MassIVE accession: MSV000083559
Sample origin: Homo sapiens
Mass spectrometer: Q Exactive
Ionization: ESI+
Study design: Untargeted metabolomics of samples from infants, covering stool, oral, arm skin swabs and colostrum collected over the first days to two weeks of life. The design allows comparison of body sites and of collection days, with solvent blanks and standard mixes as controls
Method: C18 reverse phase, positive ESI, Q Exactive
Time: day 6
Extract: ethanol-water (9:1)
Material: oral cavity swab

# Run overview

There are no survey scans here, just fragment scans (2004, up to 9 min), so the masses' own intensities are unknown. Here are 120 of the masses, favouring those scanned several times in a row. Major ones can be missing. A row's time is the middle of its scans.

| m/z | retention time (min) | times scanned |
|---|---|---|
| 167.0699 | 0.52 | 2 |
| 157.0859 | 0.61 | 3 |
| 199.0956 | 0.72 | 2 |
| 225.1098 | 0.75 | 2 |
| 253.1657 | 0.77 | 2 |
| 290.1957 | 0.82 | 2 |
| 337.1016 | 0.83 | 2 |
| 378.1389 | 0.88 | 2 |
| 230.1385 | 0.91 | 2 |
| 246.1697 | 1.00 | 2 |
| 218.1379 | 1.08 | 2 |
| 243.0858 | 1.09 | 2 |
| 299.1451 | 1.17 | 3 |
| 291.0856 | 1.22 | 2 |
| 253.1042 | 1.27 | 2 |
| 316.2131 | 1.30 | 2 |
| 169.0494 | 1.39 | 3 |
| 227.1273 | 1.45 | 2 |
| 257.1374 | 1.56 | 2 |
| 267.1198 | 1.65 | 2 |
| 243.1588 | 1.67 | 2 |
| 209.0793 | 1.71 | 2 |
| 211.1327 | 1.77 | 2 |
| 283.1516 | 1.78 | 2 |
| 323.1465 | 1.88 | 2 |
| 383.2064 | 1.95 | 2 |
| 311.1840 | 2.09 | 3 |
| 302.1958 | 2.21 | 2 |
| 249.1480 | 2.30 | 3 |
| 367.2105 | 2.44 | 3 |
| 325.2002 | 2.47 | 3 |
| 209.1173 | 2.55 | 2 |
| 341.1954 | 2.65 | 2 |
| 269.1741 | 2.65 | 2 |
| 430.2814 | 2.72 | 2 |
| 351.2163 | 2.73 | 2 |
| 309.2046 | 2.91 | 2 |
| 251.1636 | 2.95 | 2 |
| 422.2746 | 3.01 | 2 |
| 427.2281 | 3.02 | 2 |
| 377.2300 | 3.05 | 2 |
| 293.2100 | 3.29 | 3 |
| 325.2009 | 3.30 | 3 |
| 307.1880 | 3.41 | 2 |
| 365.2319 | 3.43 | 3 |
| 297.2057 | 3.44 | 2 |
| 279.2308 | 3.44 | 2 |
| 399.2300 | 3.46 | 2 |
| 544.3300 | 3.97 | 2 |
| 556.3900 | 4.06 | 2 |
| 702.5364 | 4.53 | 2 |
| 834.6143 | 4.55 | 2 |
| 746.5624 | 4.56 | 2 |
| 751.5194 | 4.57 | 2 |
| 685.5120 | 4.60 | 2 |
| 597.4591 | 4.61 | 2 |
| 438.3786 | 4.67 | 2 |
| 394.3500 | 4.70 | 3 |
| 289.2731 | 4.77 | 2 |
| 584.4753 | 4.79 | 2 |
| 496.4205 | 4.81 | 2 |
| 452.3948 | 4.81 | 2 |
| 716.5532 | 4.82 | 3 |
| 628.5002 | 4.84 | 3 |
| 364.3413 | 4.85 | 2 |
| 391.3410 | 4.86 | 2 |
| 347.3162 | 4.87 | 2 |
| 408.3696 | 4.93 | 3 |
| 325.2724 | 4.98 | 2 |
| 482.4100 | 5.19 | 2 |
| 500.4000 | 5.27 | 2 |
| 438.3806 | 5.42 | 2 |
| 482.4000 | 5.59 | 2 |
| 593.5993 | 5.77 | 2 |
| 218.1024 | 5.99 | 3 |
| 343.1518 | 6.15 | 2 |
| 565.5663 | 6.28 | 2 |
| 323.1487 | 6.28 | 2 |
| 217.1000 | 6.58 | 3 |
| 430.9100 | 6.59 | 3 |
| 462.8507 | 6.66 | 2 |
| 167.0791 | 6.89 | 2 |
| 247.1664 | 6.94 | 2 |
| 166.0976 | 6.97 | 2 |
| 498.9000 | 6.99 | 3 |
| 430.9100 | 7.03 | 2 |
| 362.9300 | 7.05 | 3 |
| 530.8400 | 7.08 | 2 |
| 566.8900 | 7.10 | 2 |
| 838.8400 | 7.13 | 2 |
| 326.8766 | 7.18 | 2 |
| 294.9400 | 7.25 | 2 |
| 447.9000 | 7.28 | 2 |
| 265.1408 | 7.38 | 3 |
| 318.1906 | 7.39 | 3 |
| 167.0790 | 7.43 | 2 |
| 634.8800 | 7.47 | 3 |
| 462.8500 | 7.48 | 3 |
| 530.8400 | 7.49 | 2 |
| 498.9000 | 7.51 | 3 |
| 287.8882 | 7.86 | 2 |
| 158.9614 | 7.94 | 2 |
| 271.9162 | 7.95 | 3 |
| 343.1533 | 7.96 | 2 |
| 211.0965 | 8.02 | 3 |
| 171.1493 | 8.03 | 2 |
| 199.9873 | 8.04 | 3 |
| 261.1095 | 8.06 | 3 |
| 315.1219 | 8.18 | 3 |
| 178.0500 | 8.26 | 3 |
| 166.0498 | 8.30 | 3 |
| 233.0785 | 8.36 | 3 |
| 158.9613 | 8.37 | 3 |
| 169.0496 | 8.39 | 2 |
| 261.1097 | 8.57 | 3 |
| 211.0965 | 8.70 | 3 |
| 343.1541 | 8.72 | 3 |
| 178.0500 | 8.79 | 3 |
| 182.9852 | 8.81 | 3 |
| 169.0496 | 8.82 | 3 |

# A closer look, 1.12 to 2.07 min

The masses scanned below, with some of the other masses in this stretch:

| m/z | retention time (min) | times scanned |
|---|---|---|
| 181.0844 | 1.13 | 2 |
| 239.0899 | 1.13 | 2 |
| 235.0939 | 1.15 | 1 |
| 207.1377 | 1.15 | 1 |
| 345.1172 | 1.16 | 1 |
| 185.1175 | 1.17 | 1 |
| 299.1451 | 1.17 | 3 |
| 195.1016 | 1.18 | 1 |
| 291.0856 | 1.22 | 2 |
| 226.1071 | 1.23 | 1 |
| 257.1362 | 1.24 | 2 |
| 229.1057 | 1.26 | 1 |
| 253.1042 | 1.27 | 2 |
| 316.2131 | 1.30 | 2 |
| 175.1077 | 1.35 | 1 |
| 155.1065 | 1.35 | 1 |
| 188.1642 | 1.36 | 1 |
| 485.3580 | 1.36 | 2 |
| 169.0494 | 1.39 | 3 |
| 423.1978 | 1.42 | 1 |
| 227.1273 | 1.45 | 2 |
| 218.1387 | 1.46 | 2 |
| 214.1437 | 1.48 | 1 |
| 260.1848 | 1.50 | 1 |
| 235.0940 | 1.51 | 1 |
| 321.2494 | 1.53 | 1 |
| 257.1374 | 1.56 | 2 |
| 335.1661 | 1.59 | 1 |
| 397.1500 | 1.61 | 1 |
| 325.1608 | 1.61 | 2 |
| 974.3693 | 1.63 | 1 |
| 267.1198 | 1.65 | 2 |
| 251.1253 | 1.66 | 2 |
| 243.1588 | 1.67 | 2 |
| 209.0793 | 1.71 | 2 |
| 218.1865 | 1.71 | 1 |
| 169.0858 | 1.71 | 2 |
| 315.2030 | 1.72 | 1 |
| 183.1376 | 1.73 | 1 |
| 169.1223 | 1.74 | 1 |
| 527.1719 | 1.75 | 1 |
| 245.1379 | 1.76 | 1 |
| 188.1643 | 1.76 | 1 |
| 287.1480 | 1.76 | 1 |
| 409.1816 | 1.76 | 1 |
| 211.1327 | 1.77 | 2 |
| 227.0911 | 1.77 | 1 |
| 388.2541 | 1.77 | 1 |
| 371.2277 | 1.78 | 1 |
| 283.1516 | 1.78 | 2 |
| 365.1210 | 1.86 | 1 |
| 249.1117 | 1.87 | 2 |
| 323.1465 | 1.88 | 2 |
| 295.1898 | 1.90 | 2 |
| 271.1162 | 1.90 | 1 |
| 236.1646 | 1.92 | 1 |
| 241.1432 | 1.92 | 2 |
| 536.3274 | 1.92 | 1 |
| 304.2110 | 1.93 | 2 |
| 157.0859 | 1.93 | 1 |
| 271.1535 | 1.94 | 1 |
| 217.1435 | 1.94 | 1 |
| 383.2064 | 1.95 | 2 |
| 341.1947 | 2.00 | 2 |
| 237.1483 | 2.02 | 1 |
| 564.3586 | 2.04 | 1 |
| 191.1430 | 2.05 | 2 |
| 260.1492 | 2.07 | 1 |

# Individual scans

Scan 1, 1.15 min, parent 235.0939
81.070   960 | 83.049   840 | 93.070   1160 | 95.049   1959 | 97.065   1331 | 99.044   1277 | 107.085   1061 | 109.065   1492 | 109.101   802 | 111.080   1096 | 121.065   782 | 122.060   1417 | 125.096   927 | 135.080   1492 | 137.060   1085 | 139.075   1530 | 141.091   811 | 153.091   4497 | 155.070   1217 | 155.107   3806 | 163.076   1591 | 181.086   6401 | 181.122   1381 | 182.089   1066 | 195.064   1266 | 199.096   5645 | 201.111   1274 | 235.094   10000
Ion formula C11H16NaO4+; adduct and structure open. Another ion of the same compound would help confirm this.
Peaks:
  235.094 = precursor
  199.096 = C10H15O4+ (loss of CHNa)
  195.064 = C8H12NaO4+ (loss of C3H4)
  181.086 = C10H13O3+ (loss of CH3NaO)
  163.076 = C10H11O2+
  155.107 = C9H15O2+ (loss of C2HNaO2)
  155.070 = C8H11O3+ (loss of C3H5NaO)
  153.091 = C9H13O2+ (loss of C2H3NaO2)
  141.091 = C8H13O2+ (loss of C3H3NaO2)
  139.075 = C8H11O2+ (loss of C3H5NaO2)
  137.060 = C8H9O2+ (loss of C3H7NaO2)
  121.065 = C8H9O+ (loss of C3H7NaO3)
  111.080 = C7H11O+ (loss of C4H5NaO3)
  109.101 = C8H13+ (loss of C3H3NaO4)
  109.065 = C7H9O+ (loss of C4H7NaO3)
  107.085 = C8H11+ (loss of C3H5NaO4)
  99.044 = C5H7O2+ (loss of C6H9NaO2)
  97.065 = C6H9O+ (loss of C5H7NaO3)
  95.049 = C6H7O+ (loss of C5H9NaO3)
  93.070 = C7H9+ (loss of C4H7NaO4)
  83.049 = C5H7O+ (loss of C6H9NaO3)
  81.070 = C6H9+ (loss of C5H7NaO4)

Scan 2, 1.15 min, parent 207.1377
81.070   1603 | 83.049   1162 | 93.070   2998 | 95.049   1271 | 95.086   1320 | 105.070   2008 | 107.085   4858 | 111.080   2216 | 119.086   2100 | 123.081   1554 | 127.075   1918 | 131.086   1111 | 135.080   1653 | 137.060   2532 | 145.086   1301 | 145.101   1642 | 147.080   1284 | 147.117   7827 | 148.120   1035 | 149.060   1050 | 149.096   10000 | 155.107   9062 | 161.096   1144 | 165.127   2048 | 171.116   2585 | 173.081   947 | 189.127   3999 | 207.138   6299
Ion formula C13H19O2+; adduct and structure open.
Peaks:
  207.138 = precursor
  189.127 = C13H17O+ (loss of H2O)
  171.116 = C13H15+ (loss of 2 H2O)
  165.127 = C11H17O+ (loss of C2H2O)
  161.096 = C11H13O+ (loss of C2H6O)
  155.107 = C9H15O2+ (loss of C4H4)
  149.096 = C10H13O+ (loss of C3H6O)
  149.060 = C9H9O2+ (loss of C4H10)
  147.117 = C11H15+ (loss of C2H4O2)
  147.080 = C10H11O+ (loss of C3H8O)
  145.101 = C11H13+ (loss of C2H6O2)
  137.060 = C8H9O2+ (loss of C5H10)
  131.086 = C10H11+ (loss of C3H8O2)
  127.075 = C7H11O2+ (loss of C6H8)
  119.086 = C9H11+ (loss of C4H8O2)
  111.080 = C7H11O+ (loss of C6H8O)
  107.085 = C8H11+ (loss of C5H8O2)
  105.070 = C8H9+ (loss of C5H10O2)
  95.086 = C7H11+ (loss of C6H8O2)
  95.049 = C6H7O+ (loss of C7H12O)
  93.070 = C7H9+ (loss of C6H10O2)
  83.049 = C5H7O+ (loss of C8H12O)
  81.070 = C6H9+ (loss of C7H10O2)

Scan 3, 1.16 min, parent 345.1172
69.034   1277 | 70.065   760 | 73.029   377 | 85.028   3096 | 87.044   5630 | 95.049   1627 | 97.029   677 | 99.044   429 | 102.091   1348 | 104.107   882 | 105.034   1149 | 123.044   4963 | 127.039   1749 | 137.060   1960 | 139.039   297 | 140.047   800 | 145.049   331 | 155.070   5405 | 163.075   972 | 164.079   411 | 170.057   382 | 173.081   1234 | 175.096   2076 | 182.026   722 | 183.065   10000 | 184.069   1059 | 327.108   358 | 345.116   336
Likely formula C15H20O9 ([M+H]+, ion C15H21O9+).
Peaks:
  345.116 = precursor
  183.065 = C9H11O4+ (loss of C6H10O5)
  175.096 = C8H15O4+ (loss of C7H6O5)
  173.081 = C8H13O4+ (loss of C7H8O5)
  163.075 = C10H11O2+ (loss of C5H10O7)
  155.070 = C8H11O3+ (loss of C7H10O6)
  137.060 = C8H9O2+
  127.039 = C6H7O3+
  123.044 = C7H7O2+
  105.034 = C7H5O+
  99.044 = C5H7O2+
  97.029 = C5H5O2+
  95.049 = C6H7O+
  87.044 = C4H7O2+
  85.028 = C4H5O2+
  69.034 = C4H5O+

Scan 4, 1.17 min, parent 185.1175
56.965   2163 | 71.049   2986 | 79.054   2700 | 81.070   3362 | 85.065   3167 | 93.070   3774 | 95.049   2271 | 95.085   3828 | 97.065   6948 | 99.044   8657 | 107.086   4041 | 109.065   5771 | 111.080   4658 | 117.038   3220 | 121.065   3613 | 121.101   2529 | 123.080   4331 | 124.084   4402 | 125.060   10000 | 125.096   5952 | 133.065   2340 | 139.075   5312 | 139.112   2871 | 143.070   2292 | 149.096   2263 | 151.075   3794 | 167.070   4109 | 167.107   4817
Formula only (level 4): ion C10H17O3+; adduct uncertain.
Peaks:
  167.107 = C10H15O2+ (loss of H2O)
  151.075 = C9H11O2+
  149.096 = C10H13O+ (loss of 2 H2O)
  143.070 = C7H11O3+ (loss of C3H6)
  139.112 = C9H15O+ (loss of CH2O2)
  139.075 = C8H11O2+ (loss of C2H6O)
  133.065 = C9H9O+
  125.060 = C7H9O2+ (loss of C3H8O)
  121.065 = C8H9O+
  111.080 = C7H11O+ (loss of C3H6O2)
  109.065 = C7H9O+ (loss of C3H8O2)
  107.086 = C8H11+ (loss of C2H6O3)
  99.044 = C5H7O2+ (loss of C5H10O)
  97.065 = C6H9O+ (loss of C4H8O2)
  95.085 = C7H11+ (loss of C3H6O3)
  95.049 = C6H7O+ (loss of C4H10O2)
  93.070 = C7H9+ (loss of C3H8O3)
  85.065 = C5H9O+ (loss of C5H8O2)
  81.070 = C6H9+ (loss of C4H8O3)
  79.054 = C6H7+ (loss of C4H10O3)
  71.049 = C4H7O+ (loss of C6H10O2)

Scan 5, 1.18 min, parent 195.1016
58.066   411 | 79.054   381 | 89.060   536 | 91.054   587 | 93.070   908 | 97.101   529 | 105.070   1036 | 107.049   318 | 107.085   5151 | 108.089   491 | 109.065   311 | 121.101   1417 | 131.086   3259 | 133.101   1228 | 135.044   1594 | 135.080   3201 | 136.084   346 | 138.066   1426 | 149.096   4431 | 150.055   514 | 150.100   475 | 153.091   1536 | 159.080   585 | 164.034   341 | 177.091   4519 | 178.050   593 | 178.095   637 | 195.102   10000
Ion formula C11H15O3+; adduct and structure open.
Peaks:
  195.102 = precursor
  177.091 = C11H13O2+ (loss of H2O)
  159.080 = C11H11O+ (loss of 2 H2O)
  153.091 = C9H13O2+ (loss of C2H2O)
  149.096 = C10H13O+ (loss of CH2O2)
  135.044 = C8H7O2+ (loss of C3H8O)
  133.101 = C10H13+ (loss of CH2O3)
  131.086 = C10H11+ (loss of CH2O2 + H2O)
  109.065 = C7H9O+ (loss of C4H6O2)
  107.085 = C8H11+ (loss of C3H4O3)
  107.049 = C7H7O+ (loss of C4H8O2)
  105.070 = C8H9+ (loss of C3H6O3)
  97.101 = C7H13+ (loss of C4H2O3)
  93.070 = C7H9+ (loss of C4H6O3)
  91.054 = C7H7+ (loss of C4H8O3)
  79.054 = C6H7+ (loss of C5H8O3)

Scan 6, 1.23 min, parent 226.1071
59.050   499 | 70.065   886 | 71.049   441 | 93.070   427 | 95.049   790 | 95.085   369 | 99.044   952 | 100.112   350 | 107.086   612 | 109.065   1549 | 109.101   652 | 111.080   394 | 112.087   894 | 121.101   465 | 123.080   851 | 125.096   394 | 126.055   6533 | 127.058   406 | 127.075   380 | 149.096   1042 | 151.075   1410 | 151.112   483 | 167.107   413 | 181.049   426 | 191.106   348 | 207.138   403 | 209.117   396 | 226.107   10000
Likely formula C11H15NO4 ([M+H]+, ion C11H16NO4+).
Peaks:
  226.107 = precursor
  181.049 = C9H9O4+ (loss of C2H7N)
  167.107 = C10H15O2+ (loss of CHNO2)
  151.112 = C10H15O+ (loss of CHNO3)
  151.075 = C9H11O2+ (loss of C2H5NO2)
  149.096 = C10H13O+ (loss of CH3NO3)
  127.075 = C7H11O2+ (loss of C4H5NO2)
  126.055 = C6H8NO2+ (loss of C5H8O2)
  111.080 = C7H11O+ (loss of C4H5NO3)
  109.101 = C8H13+ (loss of C3H3NO4)
  109.065 = C7H9O+ (loss of C4H7NO3)
  107.086 = C8H11+ (loss of C3H5NO4)
  99.044 = C5H7O2+ (loss of C6H9NO2)
  95.085 = C7H11+ (loss of C4H5NO4)
  95.049 = C6H7O+ (loss of C5H9NO3)
  93.070 = C7H9+ (loss of C4H7NO4)
  71.049 = C4H7O+ (loss of C7H9NO3)
  70.065 = C4H8N+ (loss of C7H8O4)
  59.050 = C3H7O+ (loss of C8H9NO3)

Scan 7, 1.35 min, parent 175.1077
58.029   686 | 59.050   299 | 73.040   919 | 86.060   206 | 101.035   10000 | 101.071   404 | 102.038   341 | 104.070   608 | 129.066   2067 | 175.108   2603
Likely formula C7H14N2O3 ([M+H]+, ion C7H15N2O3+).
Structure candidates for C7H14N2O3 [M+H]+, most likely first:
  0.34 4,5-diethoxyimidazolidin-2-one, CCOC1NC(=O)NC1OCC
  0.66 not listed
Peaks:
  175.108 = precursor
  129.066 = C5H9N2O2+ (loss of C2H6O)
  104.070 = C4H10NO2+ (loss of C3H5NO)
  101.071 = C4H9N2O+ (loss of C3H6O2)
  101.035 = C3H5N2O2+ (loss of C4H10O)
  73.040 = C2H5N2O+ (loss of C5H10O2)
  58.029 = C2H4NO+ (loss of C5H11NO2)

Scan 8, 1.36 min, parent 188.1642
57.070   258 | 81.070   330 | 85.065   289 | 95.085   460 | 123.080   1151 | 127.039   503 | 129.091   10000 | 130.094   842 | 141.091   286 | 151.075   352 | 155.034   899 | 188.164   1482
Likely formula C10H22NO2 ([M]+, ion C10H22NO2+). Likely class: Organonitrogen compounds.
Structure candidates for C10H22NO2 [M]+, most likely first:
  0.16 trimethyl-[2-(3-methylbutanoyloxy)ethyl]azanium, CC(C)CC(=O)OCC[N+](C)(C)C
  0.08 trimethyl(2-pentanoyloxyethyl)azanium, CCCCC(=O)OCC[N+](C)(C)C
  0.76 not listed
Peaks:
  188.164 = precursor
  129.091 = C7H13O2+ (loss of C3H9N)
  95.085 = C7H11+

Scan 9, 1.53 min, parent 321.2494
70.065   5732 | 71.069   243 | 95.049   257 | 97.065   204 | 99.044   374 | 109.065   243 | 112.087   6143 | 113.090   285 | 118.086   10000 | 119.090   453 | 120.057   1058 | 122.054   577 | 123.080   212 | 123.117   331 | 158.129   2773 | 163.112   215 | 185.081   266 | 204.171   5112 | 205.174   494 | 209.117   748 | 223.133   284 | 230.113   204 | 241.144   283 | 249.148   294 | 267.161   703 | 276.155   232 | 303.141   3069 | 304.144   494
Fragments with one fitting formula: 118.086 C5H12NO2+, 70.065 C4H8N+. Candidate ion formulas, none certain: C14H33N4O4+, score 0.13.

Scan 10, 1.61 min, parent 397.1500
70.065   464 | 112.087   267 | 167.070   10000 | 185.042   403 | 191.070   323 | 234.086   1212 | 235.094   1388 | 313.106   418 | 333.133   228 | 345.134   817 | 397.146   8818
Likely formula C17H26O9 ([M+Na]+, ion C17H26NaO9+). Likely class: Organooxygen compounds.
Structure candidates for C17H26O9 [M+Na]+, most likely first:
  0.23 Dihydrosyringin, COc1cc(CCCO)cc(OC)c1OC1OC(CO)C(O)C(O)C1O
  0.77 not listed
Peaks:
  397.146 = precursor
  235.094 = C11H16NaO4+ (loss of C6H10O5)
  234.086 = C11H15NaO4+•
  185.042 = C6H10NaO5+
  167.070 = C9H11O3+

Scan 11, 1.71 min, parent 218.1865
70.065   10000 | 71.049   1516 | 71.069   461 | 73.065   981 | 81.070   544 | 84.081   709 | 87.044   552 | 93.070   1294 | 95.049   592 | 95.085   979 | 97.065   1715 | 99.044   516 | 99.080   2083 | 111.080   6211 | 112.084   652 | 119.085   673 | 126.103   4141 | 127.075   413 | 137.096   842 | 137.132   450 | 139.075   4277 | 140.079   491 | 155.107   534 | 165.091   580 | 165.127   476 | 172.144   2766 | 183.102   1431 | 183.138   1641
Neutral losses: C2H6O to 172.144. Fragments with one fitting formula: 95.085 C7H11+, 87.044 C4H7O2+, 84.081 C5H10N+, 81.070 C6H9+, 73.065 C4H9O+, 71.049 C4H7O+, 70.065 C4H8N+.

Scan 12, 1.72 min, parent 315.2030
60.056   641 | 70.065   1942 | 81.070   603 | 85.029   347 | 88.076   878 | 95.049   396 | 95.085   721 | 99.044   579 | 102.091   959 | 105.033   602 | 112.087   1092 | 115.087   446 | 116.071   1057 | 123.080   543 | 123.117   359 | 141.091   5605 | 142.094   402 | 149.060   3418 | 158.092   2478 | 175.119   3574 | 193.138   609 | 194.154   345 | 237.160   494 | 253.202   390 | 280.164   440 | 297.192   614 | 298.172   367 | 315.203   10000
Likely formula C14H26N4O4 ([M+H]+, ion C14H27N4O4+). Likely class: Carboxylic acids and derivatives.
Structure candidates for C14H26N4O4 [M+H]+, most likely first:
  0.17 CCCCC(=O)CCC(=O)NC(CCCNC(=N)N)C(=O)O (in silico)
  0.83 not listed
Peaks:
  315.203 = precursor
  297.192 = C14H25N4O3+ (loss of H2O)
  280.164 = C14H22N3O3+ (loss of H2O + NH3)
  253.202 = C13H25N4O+ (loss of CH2O3)
  237.160 = C13H21N2O2+ (loss of CH6N2O2)
  194.154 = C12H20NO+ (loss of C2H7N3O3)
  175.119 = C6H15N4O2+ (loss of C8H12O2)
  158.092 = C6H12N3O2+ (loss of C8H15NO2)
  149.060 = C9H9O2+
  141.091 = C8H13O2+ (loss of C6H14N4O2)
  123.117 = C9H15+ (loss of C5H12N4O4)
  116.071 = C5H10NO2+ (loss of C9H17N3O2)
  115.087 = C5H11N2O+
  112.087 = C5H10N3+
  105.033 = C7H5O+
  102.091 = C5H12NO+
  99.044 = C5H7O2+
  95.085 = C7H11+
  95.049 = C6H7O+
  88.076 = C4H10NO+
  85.029 = C4H5O2+
  81.070 = C6H9+
  70.065 = C4H8N+

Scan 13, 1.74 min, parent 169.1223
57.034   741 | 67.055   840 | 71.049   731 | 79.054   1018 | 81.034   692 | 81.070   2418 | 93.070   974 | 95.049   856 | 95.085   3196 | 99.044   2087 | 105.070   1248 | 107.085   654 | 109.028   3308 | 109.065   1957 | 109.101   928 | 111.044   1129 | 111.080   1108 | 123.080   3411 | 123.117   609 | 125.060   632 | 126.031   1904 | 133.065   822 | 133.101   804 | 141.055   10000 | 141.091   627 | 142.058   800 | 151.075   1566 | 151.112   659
Likely formula C10H16O2 ([M+H]+, ion C10H17O2+).
Peaks:
  151.112 = C10H15O+ (loss of H2O)
  141.091 = C8H13O2+ (loss of C2H4)
  133.101 = C10H13+ (loss of 2 H2O)
  125.060 = C7H9O2+ (loss of C3H8)
  123.117 = C9H15+ (loss of CH2O2)
  111.080 = C7H11O+ (loss of C3H6O)
  111.044 = C6H7O2+ (loss of C4H10)
  109.101 = C8H13+ (loss of C2H4O2)
  109.065 = C7H9O+ (loss of C3H8O)
  107.085 = C8H11+ (loss of C2H6O2)
  105.070 = C8H9+
  99.044 = C5H7O2+ (loss of C5H10)
  95.085 = C7H11+ (loss of C3H6O2)
  95.049 = C6H7O+ (loss of C4H10O)
  93.070 = C7H9+ (loss of C3H8O2)
  81.070 = C6H9+ (loss of C4H8O2)
  81.034 = C5H5O+ (loss of C5H12O)
  79.054 = C6H7+ (loss of C4H10O2)
  71.049 = C4H7O+ (loss of C6H10O)
  67.055 = C5H7+ (loss of C5H10O2)
  57.034 = C3H5O+ (loss of C7H12O)

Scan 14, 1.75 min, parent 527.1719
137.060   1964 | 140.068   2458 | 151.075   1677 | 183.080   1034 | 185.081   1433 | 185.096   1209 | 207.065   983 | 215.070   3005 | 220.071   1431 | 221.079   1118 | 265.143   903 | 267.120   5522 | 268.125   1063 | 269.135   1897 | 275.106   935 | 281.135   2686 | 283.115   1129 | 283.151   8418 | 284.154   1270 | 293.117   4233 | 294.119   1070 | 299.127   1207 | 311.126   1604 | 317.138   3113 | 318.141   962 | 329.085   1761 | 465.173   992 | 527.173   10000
Best ion formula, uncertain: C22H32NaO13+.
Peaks:
  527.173 = precursor
  465.173 = C21H30NaO10+ (loss of CH2O3)
  317.138 = C18H21O5+
  299.127 = C16H20NaO4+
  293.117 = C19H17O3+
  283.151 = C13H24NaO5+
  283.115 = C12H20NaO6+
  281.135 = C13H22NaO5+
  275.106 = C19H15O2+
  269.135 = C12H22NaO5+
  267.120 = C12H20NaO5+
  265.143 = C15H21O4+
  221.079 = C10H14NaO4+
  220.071 = C10H13NaO4+•
  215.070 = C13H11O3+
  207.065 = C11H11O4+
  185.096 = C13H13O+
  185.081 = C9H13O4+
  183.080 = C13H11O+
  151.075 = C9H11O2+
  137.060 = C8H9O2+

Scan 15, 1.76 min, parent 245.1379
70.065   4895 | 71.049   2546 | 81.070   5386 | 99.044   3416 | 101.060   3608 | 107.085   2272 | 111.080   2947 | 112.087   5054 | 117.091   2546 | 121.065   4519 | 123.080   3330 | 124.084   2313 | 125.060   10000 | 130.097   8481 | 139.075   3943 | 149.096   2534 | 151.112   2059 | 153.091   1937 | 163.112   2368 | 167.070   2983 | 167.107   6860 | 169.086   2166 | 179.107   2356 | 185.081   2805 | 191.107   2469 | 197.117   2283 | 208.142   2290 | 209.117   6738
Neutral losses: 2 H2O to 209.117, 3 H2O to 191.107. Fragments with one fitting formula: 107.085 C8H11+, 81.070 C6H9+, 71.049 C4H7O+, 70.065 C4H8N+.

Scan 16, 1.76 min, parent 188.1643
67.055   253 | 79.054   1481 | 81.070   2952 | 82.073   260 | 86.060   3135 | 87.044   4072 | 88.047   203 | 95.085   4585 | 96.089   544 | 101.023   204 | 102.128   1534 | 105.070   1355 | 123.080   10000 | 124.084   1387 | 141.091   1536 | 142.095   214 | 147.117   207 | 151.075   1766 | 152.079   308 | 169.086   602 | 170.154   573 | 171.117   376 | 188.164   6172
Ion formula C10H22NO2+; adduct and structure open. Likely class: Carboxylic acids and derivatives.
Peaks:
  188.164 = precursor
  170.154 = C10H20NO+ (loss of H2O)
  102.128 = C6H16N+ (loss of C4H6O2)
  95.085 = C7H11+
  87.044 = C4H7O2+ (loss of C6H15N)
  86.060 = C4H8NO+ (loss of C6H14O)
  81.070 = C6H9+
  79.054 = C6H7+

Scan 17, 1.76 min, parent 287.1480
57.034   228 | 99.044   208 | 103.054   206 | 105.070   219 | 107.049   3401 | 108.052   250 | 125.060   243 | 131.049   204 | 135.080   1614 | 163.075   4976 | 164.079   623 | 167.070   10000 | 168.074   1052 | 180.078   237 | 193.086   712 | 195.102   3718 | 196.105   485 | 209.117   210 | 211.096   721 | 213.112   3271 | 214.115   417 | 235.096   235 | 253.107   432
Likely formula C14H22O6 ([M+H]+, ion C14H23O6+).
Structure candidates for C14H22O6 [M+H]+, most likely first:
  0.14 COc1cc(CCCO)cc(OC)c1OC(CO)CO
  0.86 not listed
Peaks:
  253.107 = C13H17O5+
  213.112 = C11H17O4+ (loss of C3H6O2)
  211.096 = C11H15O4+ (loss of C3H8O2)
  195.102 = C11H15O3+ (loss of C3H8O3)
  193.086 = C11H13O3+
  167.070 = C9H11O3+ (loss of C5H12O3)
  107.049 = C7H7O+ (loss of C7H16O5)

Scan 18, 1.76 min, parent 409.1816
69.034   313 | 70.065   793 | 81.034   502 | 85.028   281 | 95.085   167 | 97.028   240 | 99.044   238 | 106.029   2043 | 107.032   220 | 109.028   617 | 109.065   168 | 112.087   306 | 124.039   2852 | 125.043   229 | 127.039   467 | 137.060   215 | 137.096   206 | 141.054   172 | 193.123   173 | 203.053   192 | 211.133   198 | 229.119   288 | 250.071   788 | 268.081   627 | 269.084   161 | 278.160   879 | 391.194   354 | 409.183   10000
Neutral losses: C6H12O6 to 229.119. Fragments with one fitting formula: 95.085 C7H11+, 85.028 C4H5O2+, 70.065 C4H8N+, 69.034 C4H5O+.

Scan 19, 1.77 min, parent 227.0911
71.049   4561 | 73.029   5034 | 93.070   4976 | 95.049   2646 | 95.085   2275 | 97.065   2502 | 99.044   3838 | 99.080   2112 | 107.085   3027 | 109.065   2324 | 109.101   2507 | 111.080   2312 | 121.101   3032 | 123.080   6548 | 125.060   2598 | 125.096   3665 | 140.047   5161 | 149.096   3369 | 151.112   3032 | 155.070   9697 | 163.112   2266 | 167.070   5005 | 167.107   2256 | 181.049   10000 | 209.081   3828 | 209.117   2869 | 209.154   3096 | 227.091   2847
Neutral losses: H2O to 209.081, C2H6O to 181.049, C2H4O2 to 167.070, C5H8O4 to 95.049. Fragments with one fitting formula: 109.101 C8H13+, 107.085 C8H11+, 95.085 C7H11+, 93.070 C7H9+, 73.029 C3H5O2+, 71.049 C4H7O+.

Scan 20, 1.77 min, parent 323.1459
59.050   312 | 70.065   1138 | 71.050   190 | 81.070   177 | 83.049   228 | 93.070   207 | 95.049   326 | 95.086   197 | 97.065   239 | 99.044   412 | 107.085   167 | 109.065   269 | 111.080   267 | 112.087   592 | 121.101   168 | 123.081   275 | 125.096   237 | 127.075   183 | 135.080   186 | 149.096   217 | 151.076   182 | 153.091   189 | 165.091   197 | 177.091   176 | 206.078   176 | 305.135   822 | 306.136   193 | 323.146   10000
Neutral losses: H2O to 305.135. Fragments with one fitting formula: 107.085 C8H11+, 95.086 C7H11+, 93.070 C7H9+, 81.070 C6H9+, 71.050 C4H7O+, 70.065 C4H8N+, 59.050 C3H7O+.

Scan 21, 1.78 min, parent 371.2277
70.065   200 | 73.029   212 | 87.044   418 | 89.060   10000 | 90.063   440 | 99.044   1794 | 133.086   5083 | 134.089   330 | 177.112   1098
Likely Octaethylene glycol, OCCOCCOCCOCCOCCOCCOCCOCCO (C16H34O9, [M+H]+). Likely class: Organooxygen compounds.
Structure candidates for C16H34O9 [M+H]+, most likely first:
  0.75 Octaethylene glycol, OCCOCCOCCOCCOCCOCCOCCOCCO
  0.25 not listed
Peaks:
  177.112 = C8H17O4+ from *CCOCCOCCOCCO
  133.086 = C6H13O3+ from *CCOCCOCCO
  99.044 = C5H7O2+
  89.060 = C4H9O2+ from *CCOCCO
  87.044 = C4H7O2+

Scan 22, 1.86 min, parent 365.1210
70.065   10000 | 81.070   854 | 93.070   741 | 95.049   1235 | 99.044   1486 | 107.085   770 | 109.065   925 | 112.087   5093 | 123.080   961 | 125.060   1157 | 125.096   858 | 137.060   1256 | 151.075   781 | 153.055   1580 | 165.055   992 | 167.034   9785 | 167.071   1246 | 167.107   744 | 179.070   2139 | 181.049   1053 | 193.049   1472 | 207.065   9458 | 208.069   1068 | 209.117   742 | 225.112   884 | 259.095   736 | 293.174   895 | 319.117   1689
Neutral losses: CH2O2 to 319.117. Fragments with one fitting formula: 107.085 C8H11+, 93.070 C7H9+, 81.070 C6H9+, 70.065 C4H8N+.

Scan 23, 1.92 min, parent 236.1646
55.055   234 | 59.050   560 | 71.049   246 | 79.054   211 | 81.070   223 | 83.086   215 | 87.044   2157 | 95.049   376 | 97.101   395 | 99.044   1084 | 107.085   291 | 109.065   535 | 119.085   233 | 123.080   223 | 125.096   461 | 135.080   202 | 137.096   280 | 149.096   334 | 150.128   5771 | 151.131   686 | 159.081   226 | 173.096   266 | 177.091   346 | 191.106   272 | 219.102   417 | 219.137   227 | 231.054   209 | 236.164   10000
Ion formula C14H22NO2+; adduct and structure open.
Peaks:
  236.164 = precursor
  191.106 = C12H15O2+ (loss of C2H7N)
  177.091 = C11H13O2+ (loss of C3H9N)
  173.096 = C12H13O+
  150.128 = C10H16N+ (loss of C4H6O2)
  149.096 = C10H13O+ (loss of C4H9NO)
  137.096 = C9H13O+ (loss of C5H9NO)
  119.085 = C9H11+ (loss of C5H11NO2)
  109.065 = C7H9O+ (loss of C7H13NO)
  107.085 = C8H11+ (loss of C6H11NO2)
  99.044 = C5H7O2+ (loss of C9H15N)
  97.101 = C7H13+ (loss of C7H9NO2)
  95.049 = C6H7O+ (loss of C8H15NO)
  87.044 = C4H7O2+ (loss of C10H15N)
  71.049 = C4H7O+ (loss of C10H15NO)
  59.050 = C3H7O+ (loss of C11H15NO)
  55.055 = C4H7+ (loss of C10H15NO2)

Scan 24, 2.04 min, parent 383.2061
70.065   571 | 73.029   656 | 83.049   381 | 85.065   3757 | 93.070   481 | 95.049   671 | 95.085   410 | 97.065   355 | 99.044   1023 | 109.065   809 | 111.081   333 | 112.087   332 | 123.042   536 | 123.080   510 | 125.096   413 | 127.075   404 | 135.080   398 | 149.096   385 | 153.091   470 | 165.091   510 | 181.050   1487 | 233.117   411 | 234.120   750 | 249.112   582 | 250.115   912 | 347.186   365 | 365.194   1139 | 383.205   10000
Precursor ion composition C20H31O7+; no structure assigned.
Peaks:
  383.205 = precursor
  365.194 = C20H29O6+ (loss of H2O)
  347.186 = C20H27O5+ (loss of 2 H2O)
  249.112 = C14H17O4+ (loss of C6H14O3)
  233.117 = C14H17O3+ (loss of C6H14O4)
  181.050 = C9H9O4+
  165.091 = C10H13O2+
  153.091 = C9H13O2+
  149.096 = C10H13O+
  127.075 = C7H11O2+
  111.081 = C7H11O+
  109.065 = C7H9O+
  99.044 = C5H7O2+
  97.065 = C6H9O+
  95.085 = C7H11+
  95.049 = C6H7O+
  93.070 = C7H9+
  85.065 = C5H9O+
  83.049 = C5H7O+
  73.029 = C3H5O2+

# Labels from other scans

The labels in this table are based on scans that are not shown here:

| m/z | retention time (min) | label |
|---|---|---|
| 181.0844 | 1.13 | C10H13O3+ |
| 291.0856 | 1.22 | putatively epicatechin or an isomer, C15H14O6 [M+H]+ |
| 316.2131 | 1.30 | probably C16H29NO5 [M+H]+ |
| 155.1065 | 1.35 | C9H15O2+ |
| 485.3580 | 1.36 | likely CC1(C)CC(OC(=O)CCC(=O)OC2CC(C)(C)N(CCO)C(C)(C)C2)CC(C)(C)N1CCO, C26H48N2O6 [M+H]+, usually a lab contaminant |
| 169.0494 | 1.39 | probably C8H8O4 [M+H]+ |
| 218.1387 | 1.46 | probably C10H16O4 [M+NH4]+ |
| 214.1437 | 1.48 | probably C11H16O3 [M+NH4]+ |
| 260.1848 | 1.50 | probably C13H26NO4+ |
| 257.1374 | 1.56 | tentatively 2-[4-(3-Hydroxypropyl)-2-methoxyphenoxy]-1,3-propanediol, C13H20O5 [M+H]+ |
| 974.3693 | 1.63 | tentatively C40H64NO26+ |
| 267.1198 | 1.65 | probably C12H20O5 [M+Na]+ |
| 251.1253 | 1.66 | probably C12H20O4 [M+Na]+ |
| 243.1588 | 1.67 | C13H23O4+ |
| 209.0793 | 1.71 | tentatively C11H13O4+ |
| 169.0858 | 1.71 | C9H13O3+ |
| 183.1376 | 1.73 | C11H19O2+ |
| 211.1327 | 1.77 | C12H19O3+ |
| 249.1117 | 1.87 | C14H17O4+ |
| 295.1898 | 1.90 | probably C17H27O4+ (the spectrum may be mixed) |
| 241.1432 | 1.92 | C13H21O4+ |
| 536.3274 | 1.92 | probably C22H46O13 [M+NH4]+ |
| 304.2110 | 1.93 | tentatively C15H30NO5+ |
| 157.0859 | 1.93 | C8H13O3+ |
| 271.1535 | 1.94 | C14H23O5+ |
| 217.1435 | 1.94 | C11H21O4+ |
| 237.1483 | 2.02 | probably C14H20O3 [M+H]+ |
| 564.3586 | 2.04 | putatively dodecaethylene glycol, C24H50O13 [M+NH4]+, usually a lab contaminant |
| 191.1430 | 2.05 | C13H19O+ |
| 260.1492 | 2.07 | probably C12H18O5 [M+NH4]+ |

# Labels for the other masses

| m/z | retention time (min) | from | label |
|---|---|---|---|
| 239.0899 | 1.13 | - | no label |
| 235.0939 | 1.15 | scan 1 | probably C11H16NaO4+ |
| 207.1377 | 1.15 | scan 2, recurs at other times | C13H19O2+ (perhaps background, or a peak's tail) |
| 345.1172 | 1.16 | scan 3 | probably C15H20O9 [M+H]+ |
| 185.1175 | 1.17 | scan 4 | C10H17O3+ |
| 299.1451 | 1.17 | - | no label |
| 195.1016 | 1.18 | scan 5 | C11H15O3+ |
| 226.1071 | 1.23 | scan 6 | probably C11H15NO4 [M+H]+ |
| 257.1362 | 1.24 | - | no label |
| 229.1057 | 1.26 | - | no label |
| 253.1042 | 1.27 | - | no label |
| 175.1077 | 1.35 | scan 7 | probably C7H14N2O3 [M+H]+ |
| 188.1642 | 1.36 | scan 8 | probably C10H22NO2 [M]+ |
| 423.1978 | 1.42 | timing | probably [2M+Na]+ of the molecule that gives 218.1387 (C10H16O4) |
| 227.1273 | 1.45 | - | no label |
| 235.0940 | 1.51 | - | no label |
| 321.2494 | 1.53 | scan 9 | no label |
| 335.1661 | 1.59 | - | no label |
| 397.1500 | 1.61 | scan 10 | probably C17H26O9 [M+Na]+ |
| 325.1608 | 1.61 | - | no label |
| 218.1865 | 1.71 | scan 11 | no label |
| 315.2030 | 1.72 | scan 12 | probably C14H26N4O4 [M+H]+ |
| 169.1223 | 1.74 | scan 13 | probably C10H16O2 [M+H]+ |
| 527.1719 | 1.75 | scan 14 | tentatively C22H32NaO13+ |
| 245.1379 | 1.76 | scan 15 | no label |
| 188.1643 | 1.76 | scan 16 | C10H22NO2+ |
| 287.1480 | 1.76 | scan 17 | probably C14H22O6 [M+H]+ |
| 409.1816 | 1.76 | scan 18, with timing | probably [M+K]+ of the molecule that gives 371.2277 (likely Octaethylene glycol), usually a lab contaminant |
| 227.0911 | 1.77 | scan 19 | no label |
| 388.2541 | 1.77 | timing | probably [M+NH4]+ of the molecule that gives 371.2277 (likely Octaethylene glycol), usually a lab contaminant |
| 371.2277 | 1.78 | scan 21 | likely Octaethylene glycol, C16H34O9 [M+H]+, usually a lab contaminant |
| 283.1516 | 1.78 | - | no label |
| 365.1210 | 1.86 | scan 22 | no label |
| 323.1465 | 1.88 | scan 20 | no label |
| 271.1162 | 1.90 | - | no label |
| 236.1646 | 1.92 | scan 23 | C14H22NO2+ |
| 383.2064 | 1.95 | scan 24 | C20H31O7+ |
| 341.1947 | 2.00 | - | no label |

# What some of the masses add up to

- At 1.46 min, 2 masses probably come from one molecule, C10H16O4: 218.1387 [M+NH4]+ and 423.1978 [2M+Na]+.
- At 1.78 min, 3 masses probably come from one molecule, likely Octaethylene glycol (C16H34O9), usually a lab contaminant: 371.2277 [M+H]+, 388.2541 [M+NH4]+ and 409.1816 [M+K]+.